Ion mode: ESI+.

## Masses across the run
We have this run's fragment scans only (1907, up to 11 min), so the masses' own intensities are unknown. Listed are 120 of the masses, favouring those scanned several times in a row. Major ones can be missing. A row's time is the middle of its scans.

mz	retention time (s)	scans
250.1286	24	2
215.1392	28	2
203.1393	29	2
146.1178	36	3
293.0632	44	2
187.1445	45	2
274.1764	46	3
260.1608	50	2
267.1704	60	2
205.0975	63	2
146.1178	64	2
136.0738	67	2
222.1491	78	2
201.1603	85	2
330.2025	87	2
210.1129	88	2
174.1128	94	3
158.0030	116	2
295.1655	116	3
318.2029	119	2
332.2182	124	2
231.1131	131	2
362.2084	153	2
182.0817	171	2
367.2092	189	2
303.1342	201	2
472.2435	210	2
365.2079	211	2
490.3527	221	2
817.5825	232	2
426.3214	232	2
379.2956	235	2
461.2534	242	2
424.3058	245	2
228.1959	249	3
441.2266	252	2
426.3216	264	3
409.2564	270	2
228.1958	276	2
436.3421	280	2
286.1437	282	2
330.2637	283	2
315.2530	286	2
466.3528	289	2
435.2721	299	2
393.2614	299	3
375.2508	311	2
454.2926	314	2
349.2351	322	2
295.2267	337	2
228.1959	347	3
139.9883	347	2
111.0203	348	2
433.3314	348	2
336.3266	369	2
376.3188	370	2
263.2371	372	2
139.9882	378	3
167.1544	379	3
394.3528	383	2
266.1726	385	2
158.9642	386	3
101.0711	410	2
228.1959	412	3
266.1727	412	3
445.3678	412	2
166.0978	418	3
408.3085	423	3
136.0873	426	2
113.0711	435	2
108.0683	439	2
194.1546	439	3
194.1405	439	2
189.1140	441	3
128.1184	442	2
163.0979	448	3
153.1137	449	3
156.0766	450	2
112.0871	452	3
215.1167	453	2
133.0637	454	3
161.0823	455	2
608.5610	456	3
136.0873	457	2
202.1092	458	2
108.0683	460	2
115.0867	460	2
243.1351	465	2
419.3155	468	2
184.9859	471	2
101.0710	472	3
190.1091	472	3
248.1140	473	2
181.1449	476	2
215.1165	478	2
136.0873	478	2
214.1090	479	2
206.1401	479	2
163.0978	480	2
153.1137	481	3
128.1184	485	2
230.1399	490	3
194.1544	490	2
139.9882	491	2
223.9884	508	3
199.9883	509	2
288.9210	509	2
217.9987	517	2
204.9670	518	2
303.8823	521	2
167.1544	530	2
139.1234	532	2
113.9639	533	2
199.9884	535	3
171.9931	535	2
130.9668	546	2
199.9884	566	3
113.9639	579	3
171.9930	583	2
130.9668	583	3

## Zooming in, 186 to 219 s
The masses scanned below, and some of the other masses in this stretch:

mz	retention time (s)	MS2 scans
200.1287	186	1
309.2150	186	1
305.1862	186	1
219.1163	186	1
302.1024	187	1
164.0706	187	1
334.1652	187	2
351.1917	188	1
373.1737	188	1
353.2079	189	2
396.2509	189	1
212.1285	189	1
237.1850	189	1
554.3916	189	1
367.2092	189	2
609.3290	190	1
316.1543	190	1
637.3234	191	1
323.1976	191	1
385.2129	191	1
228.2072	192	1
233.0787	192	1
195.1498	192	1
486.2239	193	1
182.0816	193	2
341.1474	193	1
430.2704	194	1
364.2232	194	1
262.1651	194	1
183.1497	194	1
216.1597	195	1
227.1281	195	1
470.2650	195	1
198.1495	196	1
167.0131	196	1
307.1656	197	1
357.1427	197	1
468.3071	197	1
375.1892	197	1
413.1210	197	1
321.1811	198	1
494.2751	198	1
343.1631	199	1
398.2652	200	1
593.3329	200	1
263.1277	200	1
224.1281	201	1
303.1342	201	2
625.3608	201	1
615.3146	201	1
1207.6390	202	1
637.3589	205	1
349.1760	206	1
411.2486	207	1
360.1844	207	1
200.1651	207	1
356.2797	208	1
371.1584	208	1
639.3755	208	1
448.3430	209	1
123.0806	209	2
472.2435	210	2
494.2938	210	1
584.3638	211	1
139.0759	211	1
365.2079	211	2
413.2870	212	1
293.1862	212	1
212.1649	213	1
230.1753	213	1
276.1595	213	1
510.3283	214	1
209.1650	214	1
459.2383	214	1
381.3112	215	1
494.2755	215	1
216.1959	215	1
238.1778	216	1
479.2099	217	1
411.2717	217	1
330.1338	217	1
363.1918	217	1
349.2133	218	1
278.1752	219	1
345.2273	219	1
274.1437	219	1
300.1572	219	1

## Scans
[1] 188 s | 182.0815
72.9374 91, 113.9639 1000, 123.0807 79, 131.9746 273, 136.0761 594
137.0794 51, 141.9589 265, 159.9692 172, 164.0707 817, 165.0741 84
Best ion formula, uncertain: C9H12NO3+. Much of the strong signal is not assigned to this ion.

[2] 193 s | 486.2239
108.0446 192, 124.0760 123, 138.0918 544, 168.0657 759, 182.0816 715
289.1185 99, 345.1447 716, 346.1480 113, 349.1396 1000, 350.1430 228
Tentative formulas, best first: C25H32N3O7+ 0.52. The first would be C25H31N3O7 as [M+H]+. If C25H32N3O7+: fragments: 349.1396 C17H21N2O6+, 345.1447 C18H21N2O5+, 289.1185 C15H17N2O4+, 182.0816 C9H12NO3+, 168.0657 C8H10NO3+, 138.0918 C8H12NO+, 124.0760 C7H10NO+, 108.0446 C6H6NO+.

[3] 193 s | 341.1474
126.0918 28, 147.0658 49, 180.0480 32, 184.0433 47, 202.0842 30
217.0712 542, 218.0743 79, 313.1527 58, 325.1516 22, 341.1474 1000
Best ion formula, uncertain: C17H22N2NaO4+. A better scan would help confirm this.
Peak formulas, by exact mass: 341.1474: precursor; 313.1527: C16H22N2NaO3+ (loss of CO); 217.0712: C10H12NNaO3+•; 202.0842: C10H13NNaO2+; 147.0658: C6H11O4+; 126.0918: C7H12NO+

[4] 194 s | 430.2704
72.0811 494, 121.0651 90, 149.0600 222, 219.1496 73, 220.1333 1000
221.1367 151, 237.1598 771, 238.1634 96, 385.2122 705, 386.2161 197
Losses from the precursor: C2H7N to 385.2122. Tentative formulas, best first: C24H36N3O4+ 0.57. The first would be C24H35N3O4 as [M+H]+. If C24H36N3O4+: fragments: 385.2122 C22H29N2O4+, 237.1598 C13H21N2O2+, 220.1333 C13H18NO2+, 219.1496 C13H19N2O+, 149.0600 C9H9O2+, 121.0651 C8H9O+, 72.0811 C4H10N+.

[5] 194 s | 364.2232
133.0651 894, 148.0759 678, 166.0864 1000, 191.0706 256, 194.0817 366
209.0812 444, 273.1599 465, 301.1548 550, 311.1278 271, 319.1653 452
Losses from the precursor: C2H7N to 319.1653, C3H9NO2 to 273.1599. Tentative formulas, best first: C19H30N3O4+ 0.70. The first would be C19H29N3O4 as [M+H]+. If C19H30N3O4+: fragments: 319.1653 C17H23N2O4+, 301.1548 C17H21N2O3+, 273.1599 C16H21N2O2+, 209.0812 C11H13O4+, 194.0817 C10H12NO3+, 191.0706 C11H11O3+, 166.0864 C9H12NO2+, 148.0759 C9H10NO+, 133.0651 C9H9O+.

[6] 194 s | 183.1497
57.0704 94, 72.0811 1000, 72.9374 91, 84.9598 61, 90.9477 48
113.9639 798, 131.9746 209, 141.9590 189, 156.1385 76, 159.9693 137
Likely formula C10H18N2O ([M+H]+, ion C10H19N2O+). Much of the strong signal is not assigned to this ion.

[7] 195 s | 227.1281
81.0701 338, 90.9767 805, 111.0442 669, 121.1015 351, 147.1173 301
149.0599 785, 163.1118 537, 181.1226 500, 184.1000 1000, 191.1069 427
Losses from the precursor: 2 H2O to 191.1069, CH2O2 to 181.1226, CH2O2 + H2O to 163.1118, C6H10O4 to 81.0701. By mass alone: 163.1118 C11H15O+, 147.1173 C11H15+, 121.1015 C9H13+, 111.0442 C6H7O2+, 81.0701 C6H9+.

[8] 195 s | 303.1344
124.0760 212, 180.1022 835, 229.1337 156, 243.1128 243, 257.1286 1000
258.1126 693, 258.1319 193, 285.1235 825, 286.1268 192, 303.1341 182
Composition C16H19N2O4+; not identified further.
Peak formulas, by exact mass: 303.1341: precursor; 285.1235: C16H17N2O3+ (loss of H2O); 258.1126: C15H16NO3+ (loss of CH3NO); 257.1286: C15H17N2O2+ (loss of CH2O2); 243.1128: C14H15N2O2+ (loss of C2H4O2); 229.1337: C14H17N2O+ (loss of C2H2O3); 180.1022: C10H14NO2+; 124.0760: C7H10NO+

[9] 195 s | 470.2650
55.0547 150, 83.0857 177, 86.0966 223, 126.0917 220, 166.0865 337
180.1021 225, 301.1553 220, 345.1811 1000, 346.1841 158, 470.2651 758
Best ion formula, uncertain: C26H36N3O5+. Possibly formed in the source.
Peak formulas, by exact mass: 470.2651: precursor; 345.1811: C19H25N2O4+; 301.1553: C17H21N2O3+; 180.1021: C10H14NO2+; 166.0865: C9H12NO2+; 126.0917: C7H12NO+; 86.0966: C5H12N+; 83.0857: C6H11+; 55.0547: C4H7+

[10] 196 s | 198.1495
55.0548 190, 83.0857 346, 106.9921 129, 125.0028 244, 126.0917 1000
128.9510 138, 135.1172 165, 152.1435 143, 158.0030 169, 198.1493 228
Best ion formula, uncertain: C11H20NO2+.
Peak formulas, by exact mass: 198.1493: precursor; 152.1435: C10H18N+ (loss of CH2O2); 135.1172: C10H15+ (loss of CH5NO2); 126.0917: C7H12NO+ (loss of C4H8O); 83.0857: C6H11+; 55.0548: C4H7+

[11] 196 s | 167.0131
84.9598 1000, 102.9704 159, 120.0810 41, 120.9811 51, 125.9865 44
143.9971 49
Likely inorganic or metal-containing ion.

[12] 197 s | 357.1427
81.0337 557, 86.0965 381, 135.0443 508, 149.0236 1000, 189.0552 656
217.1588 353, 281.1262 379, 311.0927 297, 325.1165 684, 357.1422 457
Composition C17H22N2NaO5+; not identified further. This ion alone may not settle the call.
Peak formulas, by exact mass: 357.1422: precursor; 325.1165: C16H18N2NaO4+ (loss of CH4O); 281.1262: C15H18N2NaO2+ (loss of C2H4O3); 217.1588: C15H21O+; 189.0552: C11H9O3+; 149.0236: C8H5O3+; 135.0443: C8H7O2+; 86.0965: C5H12N+; 81.0337: C5H5O+

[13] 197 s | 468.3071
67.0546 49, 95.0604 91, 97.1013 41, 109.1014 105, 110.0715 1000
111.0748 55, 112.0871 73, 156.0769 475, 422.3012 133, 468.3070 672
Likely formula C24H41N3O6 ([M+H]+, ion C24H42N3O6+).
Peak formulas, by exact mass: 468.3070: precursor; 422.3012: C23H40N3O4+ (loss of CH2O2); 156.0769: C6H10N3O2+; 112.0871: C5H10N3+; 110.0715: C5H8N3+; 109.1014: C8H13+; 97.1013: C7H13+; 95.0604: C5H7N2+; 67.0546: C5H7+

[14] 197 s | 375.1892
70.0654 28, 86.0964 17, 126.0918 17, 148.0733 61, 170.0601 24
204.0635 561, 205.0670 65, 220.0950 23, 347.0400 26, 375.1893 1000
Best ion formula, uncertain: C18H28N2NaO5+.
Peak formulas, by exact mass: 375.1893: precursor; 220.0950: C10H15NNaO3+; 204.0635: C9H11NNaO3+; 170.0601: C11H8NO+; 148.0733: C7H11NNaO+; 70.0654: C4H8N+

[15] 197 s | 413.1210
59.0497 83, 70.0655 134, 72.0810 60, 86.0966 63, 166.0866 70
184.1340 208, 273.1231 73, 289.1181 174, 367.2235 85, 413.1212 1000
By mass alone: 166.0866 C9H12NO2+, 86.0966 C5H12N+, 72.0810 C4H10N+, 70.0655 C4H8N+, 59.0497 C3H7O+. Often a marker: 86.0966 (leucine or isoleucine immonium), 70.0655 (proline immonium); isomers are possible.

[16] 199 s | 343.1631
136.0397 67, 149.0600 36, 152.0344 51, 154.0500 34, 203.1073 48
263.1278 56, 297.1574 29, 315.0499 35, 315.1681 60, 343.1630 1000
Best ion formula, uncertain: C17H24N2NaO4+.
Peak formulas, by exact mass: 343.1630: precursor; 315.1681: C16H24N2NaO3+ (loss of CO); 297.1574: C16H22N2NaO2+ (loss of CH2O2); 263.1278: C15H19O4+ (loss of C2H5N2Na); 203.1073: C13H15O2+; 154.0500: C7H8NO3+; 152.0344: C7H6NO3+; 149.0600: C9H9O2+; 136.0397: C7H6NO2+

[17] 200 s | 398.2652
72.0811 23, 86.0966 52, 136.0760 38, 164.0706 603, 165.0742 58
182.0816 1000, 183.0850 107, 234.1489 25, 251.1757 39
Best ion formula, uncertain: C20H36N3O5+. This ion alone may not settle the call.
Peak formulas, by exact mass: 182.0816: C9H12NO3+; 164.0706: C9H10NO2+; 86.0966: C5H12N+

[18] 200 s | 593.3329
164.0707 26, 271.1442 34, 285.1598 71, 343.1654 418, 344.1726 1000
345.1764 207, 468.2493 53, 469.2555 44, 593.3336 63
Likely formula C33H44N4O6 ([M+H]+, ion C33H45N4O6+). Class: Tetrapyrroles and derivatives.
Peak formulas, by exact mass: 593.3336: precursor; 468.2493: C26H34N3O5+; 344.1726: C19H24N2O4+•; 343.1654: C19H23N2O4+; 285.1598: C17H21N2O2+
Chance of each structure for C33H44N4O6 [M+H]+: 0.16 CCC1=C(C)C(Cc2[nH]c(C=C3N=C(CC4NC(=O)C(C)C4CC)C(C)=C3CCC(=O)O)c(CCC(=O)O)c2C)NC1=O (in silico); 0.84 other

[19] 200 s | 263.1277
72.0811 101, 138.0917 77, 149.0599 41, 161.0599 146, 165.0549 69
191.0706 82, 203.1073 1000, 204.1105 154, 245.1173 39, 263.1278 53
Composition C15H19O4+; not identified further.
Peak formulas, by exact mass: 263.1278: precursor; 203.1073: C13H15O2+ (loss of C2H4O2); 191.0706: C11H11O3+ (loss of C4H8O); 165.0549: C9H9O3+ (loss of C6H10O); 161.0599: C10H9O2+; 149.0599: C9H9O2+

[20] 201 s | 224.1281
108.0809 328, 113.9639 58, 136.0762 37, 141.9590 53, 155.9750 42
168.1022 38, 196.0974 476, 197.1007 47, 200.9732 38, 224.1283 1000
Best ion formula, uncertain: C12H18NO3+.
Peak formulas, by exact mass: 224.1283: precursor; 196.0974: C10H14NO3+ (loss of C2H4); 168.1022: C9H14NO2+ (loss of C3H4O); 136.0762: C8H10NO+ (loss of C4H8O2); 108.0809: C7H10N+

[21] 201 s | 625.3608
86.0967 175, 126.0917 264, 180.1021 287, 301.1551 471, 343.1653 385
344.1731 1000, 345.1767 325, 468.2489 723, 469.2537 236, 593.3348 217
Likely formula C34H48N4O7 ([M+H]+, ion C34H49N4O7+). Class: Tetrapyrroles and derivatives.
Peak formulas, by exact mass: 593.3348: C33H45N4O6+ (loss of CH4O); 468.2489: C26H34N3O5+; 344.1731: C19H24N2O4+•; 343.1653: C19H23N2O4+; 301.1551: C17H21N2O3+; 180.1021: C10H14NO2+; 126.0917: C7H12NO+; 86.0967: C5H12N+

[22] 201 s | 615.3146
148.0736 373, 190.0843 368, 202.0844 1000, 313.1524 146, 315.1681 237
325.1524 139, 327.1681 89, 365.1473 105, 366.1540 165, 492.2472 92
Elutes with scan 18, and together they fit one molecule, C33H44N4O6, as [M+H]+ there and [M+Na]+ here. Tentatively Urobilinogen, CCC1=C(C)C(Cc2[nH]c(Cc3[nH]c(CC4NC(=O)C(C)=C4CC)c(C)c3CCC(=O)O)c(CCC(=O)O)c2C)NC1=O (C33H44N4O6, [M+Na]+). Class: Tetrapyrroles and derivatives.
Peak formulas, by exact mass: 492.2472: C26H35N3NaO5+; 366.1540: C16H22N4O6+•; 327.1681: C17H24N2NaO3+; 325.1524: C17H22N2NaO3+; 315.1681: C16H24N2NaO3+; 313.1524: C16H22N2NaO3+; 202.0844: C10H13NNaO2+; 190.0843: C9H13NNaO2+; 148.0736: C7H11NNaO+
Chance of each structure for C33H44N4O6 [M+Na]+: 0.63 Urobilinogen, CCC1=C(C)C(Cc2[nH]c(Cc3[nH]c(CC4NC(=O)C(C)=C4CC)c(C)c3CCC(=O)O)c(CCC(=O)O)c2C)NC1=O; 0.04 CCC1=C(C)C(Cc2[nH]c(Cc3[nH]c(CC4NC(=O)C(CC)=C4C)c(C)c3CCC(=O)O)c(CCC(=O)O)c2C)NC1=O; 0.33 other

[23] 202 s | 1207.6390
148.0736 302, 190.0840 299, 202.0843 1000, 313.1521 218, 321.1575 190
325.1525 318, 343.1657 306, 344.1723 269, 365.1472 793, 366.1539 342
Comes out with scan 22, and the two masses fit one molecule, C33H44N4O6, as [M+Na]+ there and [2M+Na]+ here. The ion is then C66H88N8NaO12+.
Peak formulas, by exact mass: 344.1723: C17H22N5O3+; 148.0736: C7H11NNaO+

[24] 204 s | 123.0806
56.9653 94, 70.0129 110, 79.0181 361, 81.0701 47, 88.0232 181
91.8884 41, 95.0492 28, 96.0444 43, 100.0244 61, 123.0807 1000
Likely formula C8H10O ([M+H]+, ion C8H11O+).

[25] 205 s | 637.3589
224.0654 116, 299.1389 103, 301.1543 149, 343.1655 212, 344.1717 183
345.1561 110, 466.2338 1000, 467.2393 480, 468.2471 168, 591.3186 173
Best ion formula, uncertain: C35H49N4O7+.
Peak formulas, by exact mass: 591.3186: C33H43N4O6+ (loss of C2H6O); 466.2338: C26H32N3O5+; 345.1561: C17H21N4O4+; 344.1717: C16H26NO7+; 343.1655: C19H23N2O4+; 301.1543: C17H21N2O3+; 299.1389: C17H19N2O3+

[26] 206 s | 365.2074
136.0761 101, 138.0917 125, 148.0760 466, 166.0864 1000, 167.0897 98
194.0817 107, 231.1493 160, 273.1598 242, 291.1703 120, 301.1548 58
Best ion formula, uncertain: C19H29N2O5+.
Peak formulas, by exact mass: 301.1548: C17H21N2O3+; 291.1703: C16H23N2O3+ (loss of C3H6O2); 273.1598: C16H21N2O2+ (loss of C3H8O3); 231.1493: C14H19N2O+; 194.0817: C10H12NO3+; 166.0864: C9H12NO2+; 148.0760: C9H10NO+; 138.0917: C8H12NO+; 136.0761: C8H10NO+

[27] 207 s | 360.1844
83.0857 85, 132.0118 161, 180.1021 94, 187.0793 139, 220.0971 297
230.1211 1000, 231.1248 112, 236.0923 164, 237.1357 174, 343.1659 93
By mass alone: 83.0857 C6H11+.

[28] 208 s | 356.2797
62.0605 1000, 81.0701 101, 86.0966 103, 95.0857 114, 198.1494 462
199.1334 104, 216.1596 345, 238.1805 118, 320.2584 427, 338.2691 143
Likely formula C20H37NO4 ([M+H]+, ion C20H38NO4+).
Peak formulas, by exact mass: 338.2691: C20H36NO3+ (loss of H2O); 320.2584: C20H34NO2+ (loss of 2 H2O); 238.1805: C14H24NO2+; 216.1596: C11H22NO3+; 199.1334: C11H19O3+; 198.1494: C11H20NO2+; 95.0857: C7H11+; 86.0966: C5H12N+; 81.0701: C6H9+; 62.0605: C2H8NO+

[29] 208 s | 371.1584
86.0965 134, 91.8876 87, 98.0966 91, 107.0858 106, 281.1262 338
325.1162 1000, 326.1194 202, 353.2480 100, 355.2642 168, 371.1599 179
Best ion formula, uncertain: C18H24N2NaO5+. This ion alone may not settle the call.
Peak formulas, by exact mass: 371.1599: precursor; 325.1162: C16H18N2NaO4+ (loss of C2H6O); 281.1262: C15H18N2NaO2+ (loss of C3H6O3); 107.0858: C8H11+; 98.0966: C6H12N+; 86.0965: C5H12N+

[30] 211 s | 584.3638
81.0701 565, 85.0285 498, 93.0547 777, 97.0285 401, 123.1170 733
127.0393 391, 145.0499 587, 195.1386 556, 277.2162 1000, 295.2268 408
Likely formula C27H50O12 ([M+NH4]+, ion C27H54NO12+).
Peak formulas, by exact mass: 295.2268: C18H31O3+; 277.2162: C18H29O2+; 195.1386: C12H19O2+; 145.0499: C6H9O4+; 127.0393: C6H7O3+; 123.1170: C9H15+; 97.0285: C5H5O2+; 93.0547: C3H9O3+; 85.0285: C4H5O2+; 81.0701: C6H9+

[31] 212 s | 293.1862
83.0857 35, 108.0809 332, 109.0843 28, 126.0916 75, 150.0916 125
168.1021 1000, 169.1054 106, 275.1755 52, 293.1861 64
Composition C16H25N2O3+; not identified further.
Peak formulas, by exact mass: 293.1861: precursor; 275.1755: C16H23N2O2+ (loss of H2O); 168.1021: C9H14NO2+; 150.0916: C9H12NO+; 126.0916: C7H12NO+; 108.0809: C7H10N+

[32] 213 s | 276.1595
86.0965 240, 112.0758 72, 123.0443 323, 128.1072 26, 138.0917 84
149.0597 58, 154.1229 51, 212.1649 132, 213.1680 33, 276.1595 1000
Likely formula C16H21NO3 ([M+H]+, ion C16H22NO3+).
Peak formulas, by exact mass: 276.1595: precursor; 154.1229: C9H16NO+; 149.0597: C9H9O2+; 138.0917: C8H12NO+; 128.1072: C7H14NO+; 123.0443: C7H7O2+; 112.0758: C6H10NO+; 86.0965: C5H12N+
Chance of each structure for C16H21NO3 [M+H]+: 0.18 O=C(C=CCCc1ccc(O)c(O)c1)N1CCCCC1 (in silico); 0.82 other

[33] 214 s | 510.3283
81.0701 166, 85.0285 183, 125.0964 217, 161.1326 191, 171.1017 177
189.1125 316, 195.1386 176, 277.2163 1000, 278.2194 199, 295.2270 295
Likely formula C24H44O10 ([M+NH4]+, ion C24H48NO10+).
Peak formulas, by exact mass: 277.2163: C18H29O2+; 195.1386: C12H19O2+; 189.1125: C9H17O4+; 171.1017: C9H15O3+; 161.1326: C12H17+; 125.0964: C8H13O+; 85.0285: C4H5O2+; 81.0701: C6H9+

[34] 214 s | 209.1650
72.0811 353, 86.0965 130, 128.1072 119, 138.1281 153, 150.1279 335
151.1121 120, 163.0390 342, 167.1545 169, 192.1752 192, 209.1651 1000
Likely formula C12H20N2O ([M+H]+, ion C12H21N2O+). A better scan would help confirm this.
Peak formulas, by exact mass: 209.1651: precursor; 167.1545: C10H19N2+ (loss of C2H2O); 151.1121: C10H15O+ (loss of C2H6N2); 150.1279: C10H16N+ (loss of C2H5NO); 138.1281: C9H16N+ (loss of C3H5NO); 128.1072: C7H14NO+ (loss of C5H7N); 86.0965: C5H12N+; 72.0811: C4H10N+

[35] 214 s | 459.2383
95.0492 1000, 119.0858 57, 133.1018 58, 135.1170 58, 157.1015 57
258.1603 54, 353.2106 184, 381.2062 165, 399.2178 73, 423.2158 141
Composition C26H35O7+; not identified further.
Peak formulas, by exact mass: 399.2178: C24H31O5+ (loss of C2H4O2); 381.2062: C24H29O4+ (loss of C2H6O3); 353.2106: C23H29O3+; 157.1015: C12H13+; 135.1170: C10H15+; 133.1018: C10H13+; 119.0858: C9H11+; 95.0492: C6H7O+

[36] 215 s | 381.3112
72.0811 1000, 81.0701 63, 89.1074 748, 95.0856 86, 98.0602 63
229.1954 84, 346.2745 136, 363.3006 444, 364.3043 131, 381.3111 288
Likely formula C22H40N2O3 ([M+H]+, ion C22H41N2O3+).
Peak formulas, by exact mass: 381.3111: precursor; 363.3006: C22H39N2O2+ (loss of H2O); 346.2745: C22H36NO2+ (loss of H2O + NH3); 98.0602: C5H8NO+; 95.0856: C7H11+; 89.1074: C4H13N2+; 81.0701: C6H9+; 72.0811: C4H10N+
Chance of each structure for C22H40N2O3 [M+H]+: 0.11 CCCCCC(O)C=CC1CCC(=O)C1CCCCC(=O)NCCCCN (in silico); 0.89 other

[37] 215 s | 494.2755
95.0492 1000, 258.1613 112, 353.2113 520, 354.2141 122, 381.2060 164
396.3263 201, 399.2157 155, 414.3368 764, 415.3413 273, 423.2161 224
Best ion formula, uncertain: C26H40NO8+. This spectrum alone may not be enough to confirm it.
Peak formulas, by exact mass: 423.2161: C26H31O5+; 381.2060: C24H29O4+; 353.2113: C23H29O3+; 258.1613: C17H22O2+•; 95.0492: C6H7O+

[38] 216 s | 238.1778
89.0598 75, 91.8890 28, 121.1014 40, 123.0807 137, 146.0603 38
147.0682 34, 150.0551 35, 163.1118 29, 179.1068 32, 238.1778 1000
Composition C12H25NNaO2+; not identified further. This ion alone may not settle the call.
Peak formulas, by exact mass: 238.1778: precursor; 123.0807: C8H11O+; 121.1014: C9H13+

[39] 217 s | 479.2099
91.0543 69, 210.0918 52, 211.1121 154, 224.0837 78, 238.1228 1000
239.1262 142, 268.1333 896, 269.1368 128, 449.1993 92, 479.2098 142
Likely formula C28H31ClN2O3 ([M+H]+, ion C28H32ClN2O3+). Class: Benzene and substituted derivatives.
Peak formulas, by exact mass: 479.2098: precursor; 449.1993: C27H30ClN2O2+ (loss of CH2O); 268.1333: C17H18NO2+; 238.1228: C16H16NO+; 224.0837: C12H15ClNO+; 211.1121: C15H15O+; 210.0918: C14H12NO+; 91.0543: C7H7+

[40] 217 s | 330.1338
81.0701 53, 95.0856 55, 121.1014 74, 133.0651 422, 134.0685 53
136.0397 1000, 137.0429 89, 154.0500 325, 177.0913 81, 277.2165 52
Composition C18H20NO5+; not identified further. Class: Benzene and substituted derivatives.
Peak formulas, by exact mass: 177.0913: C11H13O2+; 154.0500: C7H8NO3+; 136.0397: C7H6NO2+; 133.0651: C9H9O+; 121.1014: C9H13+; 95.0856: C7H11+; 81.0701: C6H9+

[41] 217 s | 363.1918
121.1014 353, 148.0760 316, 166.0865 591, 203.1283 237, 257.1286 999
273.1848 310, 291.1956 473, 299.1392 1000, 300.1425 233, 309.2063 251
Best ion formula, uncertain: C19H27N2O5+.
Peak formulas, by exact mass: 299.1392: C17H19N2O3+; 291.1956: C18H27O3+ (loss of CN2O2); 273.1848: C18H25O2+ (loss of CH2N2O3); 257.1286: C15H17N2O2+; 203.1283: C10H19O4+; 166.0865: C9H12NO2+; 148.0760: C9H10NO+; 121.1014: C9H13+

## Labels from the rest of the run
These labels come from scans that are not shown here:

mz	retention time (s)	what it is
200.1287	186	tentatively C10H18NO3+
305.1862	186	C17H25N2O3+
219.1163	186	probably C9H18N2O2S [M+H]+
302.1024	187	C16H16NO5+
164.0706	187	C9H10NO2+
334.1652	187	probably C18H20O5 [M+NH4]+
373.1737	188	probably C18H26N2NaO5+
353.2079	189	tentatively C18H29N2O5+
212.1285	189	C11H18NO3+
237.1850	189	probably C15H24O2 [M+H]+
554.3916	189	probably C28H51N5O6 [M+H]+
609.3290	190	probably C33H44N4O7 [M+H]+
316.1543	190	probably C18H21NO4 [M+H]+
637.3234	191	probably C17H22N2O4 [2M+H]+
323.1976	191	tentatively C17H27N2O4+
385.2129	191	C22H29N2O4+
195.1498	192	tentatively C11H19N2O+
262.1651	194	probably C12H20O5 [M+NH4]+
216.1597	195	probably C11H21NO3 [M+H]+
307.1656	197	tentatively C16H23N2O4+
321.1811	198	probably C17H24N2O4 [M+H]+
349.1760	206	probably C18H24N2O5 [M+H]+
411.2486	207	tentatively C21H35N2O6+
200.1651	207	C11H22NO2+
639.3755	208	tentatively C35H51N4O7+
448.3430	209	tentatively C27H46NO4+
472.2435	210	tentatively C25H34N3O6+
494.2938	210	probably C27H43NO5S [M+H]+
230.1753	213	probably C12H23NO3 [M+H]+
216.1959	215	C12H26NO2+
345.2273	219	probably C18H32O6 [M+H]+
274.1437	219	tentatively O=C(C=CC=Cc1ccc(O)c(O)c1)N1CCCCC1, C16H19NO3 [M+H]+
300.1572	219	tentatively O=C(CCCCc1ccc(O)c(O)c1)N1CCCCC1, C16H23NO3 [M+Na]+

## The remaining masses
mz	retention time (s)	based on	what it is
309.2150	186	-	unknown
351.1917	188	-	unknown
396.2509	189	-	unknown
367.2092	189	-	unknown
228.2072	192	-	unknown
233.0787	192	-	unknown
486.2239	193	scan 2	unknown
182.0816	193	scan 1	tentatively C9H12NO3+ (the spectrum may be mixed)
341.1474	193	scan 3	tentatively C17H22N2NaO4+
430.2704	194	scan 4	unknown
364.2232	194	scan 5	unknown
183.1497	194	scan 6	probably C10H18N2O [M+H]+ (the spectrum may be mixed)
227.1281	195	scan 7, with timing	probably [M+H-H2O]+ of the molecule that gives 262.1651 (C12H20O5)
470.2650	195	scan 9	tentatively C26H36N3O5+
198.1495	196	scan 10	tentatively C11H20NO2+
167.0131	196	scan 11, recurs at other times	probably an inorganic or metal-containing ion (perhaps background, or a peak's tail)
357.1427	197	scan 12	probably C17H22N2NaO5+
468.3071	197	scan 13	probably C24H41N3O6 [M+H]+
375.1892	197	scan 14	tentatively C18H28N2NaO5+
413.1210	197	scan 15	unknown
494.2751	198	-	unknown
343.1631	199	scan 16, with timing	probably [M+Na]+ of the molecule that gives 321.1811 (C17H24N2O4)
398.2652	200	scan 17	tentatively C20H36N3O5+
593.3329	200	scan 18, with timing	probably [M+H]+ of the molecule that gives 615.3146 (tentatively Urobilinogen)
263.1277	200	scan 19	C15H19O4+
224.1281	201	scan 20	tentatively C12H18NO3+
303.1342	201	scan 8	C16H19N2O4+
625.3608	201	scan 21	probably C34H48N4O7 [M+H]+
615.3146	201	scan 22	tentatively Urobilinogen, C33H44N4O6 [M+Na]+
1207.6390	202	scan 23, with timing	probably [2M+Na]+ of the molecule that gives 615.3146 (tentatively Urobilinogen)
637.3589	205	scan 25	tentatively C35H49N4O7+
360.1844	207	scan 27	unknown
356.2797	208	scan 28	probably C20H37NO4 [M+H]+
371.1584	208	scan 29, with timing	probably [M+Na]+ of the molecule that gives 349.1760 (C18H24N2O5)
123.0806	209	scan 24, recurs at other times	probably C8H10O [M+H]+ (perhaps background, or a peak's tail)
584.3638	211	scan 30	probably C27H50O12 [M+NH4]+
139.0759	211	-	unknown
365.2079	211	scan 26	tentatively C19H29N2O5+
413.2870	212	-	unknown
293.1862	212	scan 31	C16H25N2O3+
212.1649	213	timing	probably [M+H-H2O]+ of the molecule that gives 230.1753 (C12H23NO3)
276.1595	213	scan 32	probably C16H21NO3 [M+H]+
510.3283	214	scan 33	probably C24H44O10 [M+NH4]+
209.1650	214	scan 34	probably C12H20N2O [M+H]+
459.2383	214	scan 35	C26H35O7+
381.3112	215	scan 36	probably C22H40N2O3 [M+H]+
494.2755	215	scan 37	tentatively C26H40NO8+
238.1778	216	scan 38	probably C12H25NNaO2+
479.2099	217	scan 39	probably C28H31ClN2O3 [M+H]+
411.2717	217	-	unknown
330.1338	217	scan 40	C18H20NO5+
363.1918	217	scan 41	tentatively C19H27N2O5+
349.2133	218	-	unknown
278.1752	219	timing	probably [M+H]+ of the molecule that gives 300.1572 (tentatively O=C(CCCCc1ccc(O)c(O)c1)N1CCCCC1)

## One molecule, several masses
- At 194 s, 2 masses probably come from one molecule, C12H20O5: 262.1651 [M+NH4]+ and 227.1281 [M+H-H2O]+.
- At 198 s, 2 masses probably come from one molecule, C17H24N2O4: 321.1811 [M+H]+ and 343.1631 [M+Na]+.
- At 201 s, 3 masses probably come from one molecule, tentatively Urobilinogen (C33H44N4O6): 615.3146 [M+Na]+, 593.3329 [M+H]+ and 1207.6390 [2M+Na]+.
- At 206 s, 2 masses probably come from one molecule, C18H24N2O5: 349.1760 [M+H]+ and 371.1584 [M+Na]+.
- At 213 s, 2 masses probably come from one molecule, C12H23NO3: 230.1753 [M+H]+ and 212.1649 [M+H-H2O]+.
- At 219 s, 2 masses probably come from one molecule, tentatively O=C(CCCCc1ccc(O)c(O)c1)N1CCCCC1 (C16H23NO3): 300.1572 [M+Na]+ and 278.1752 [M+H]+.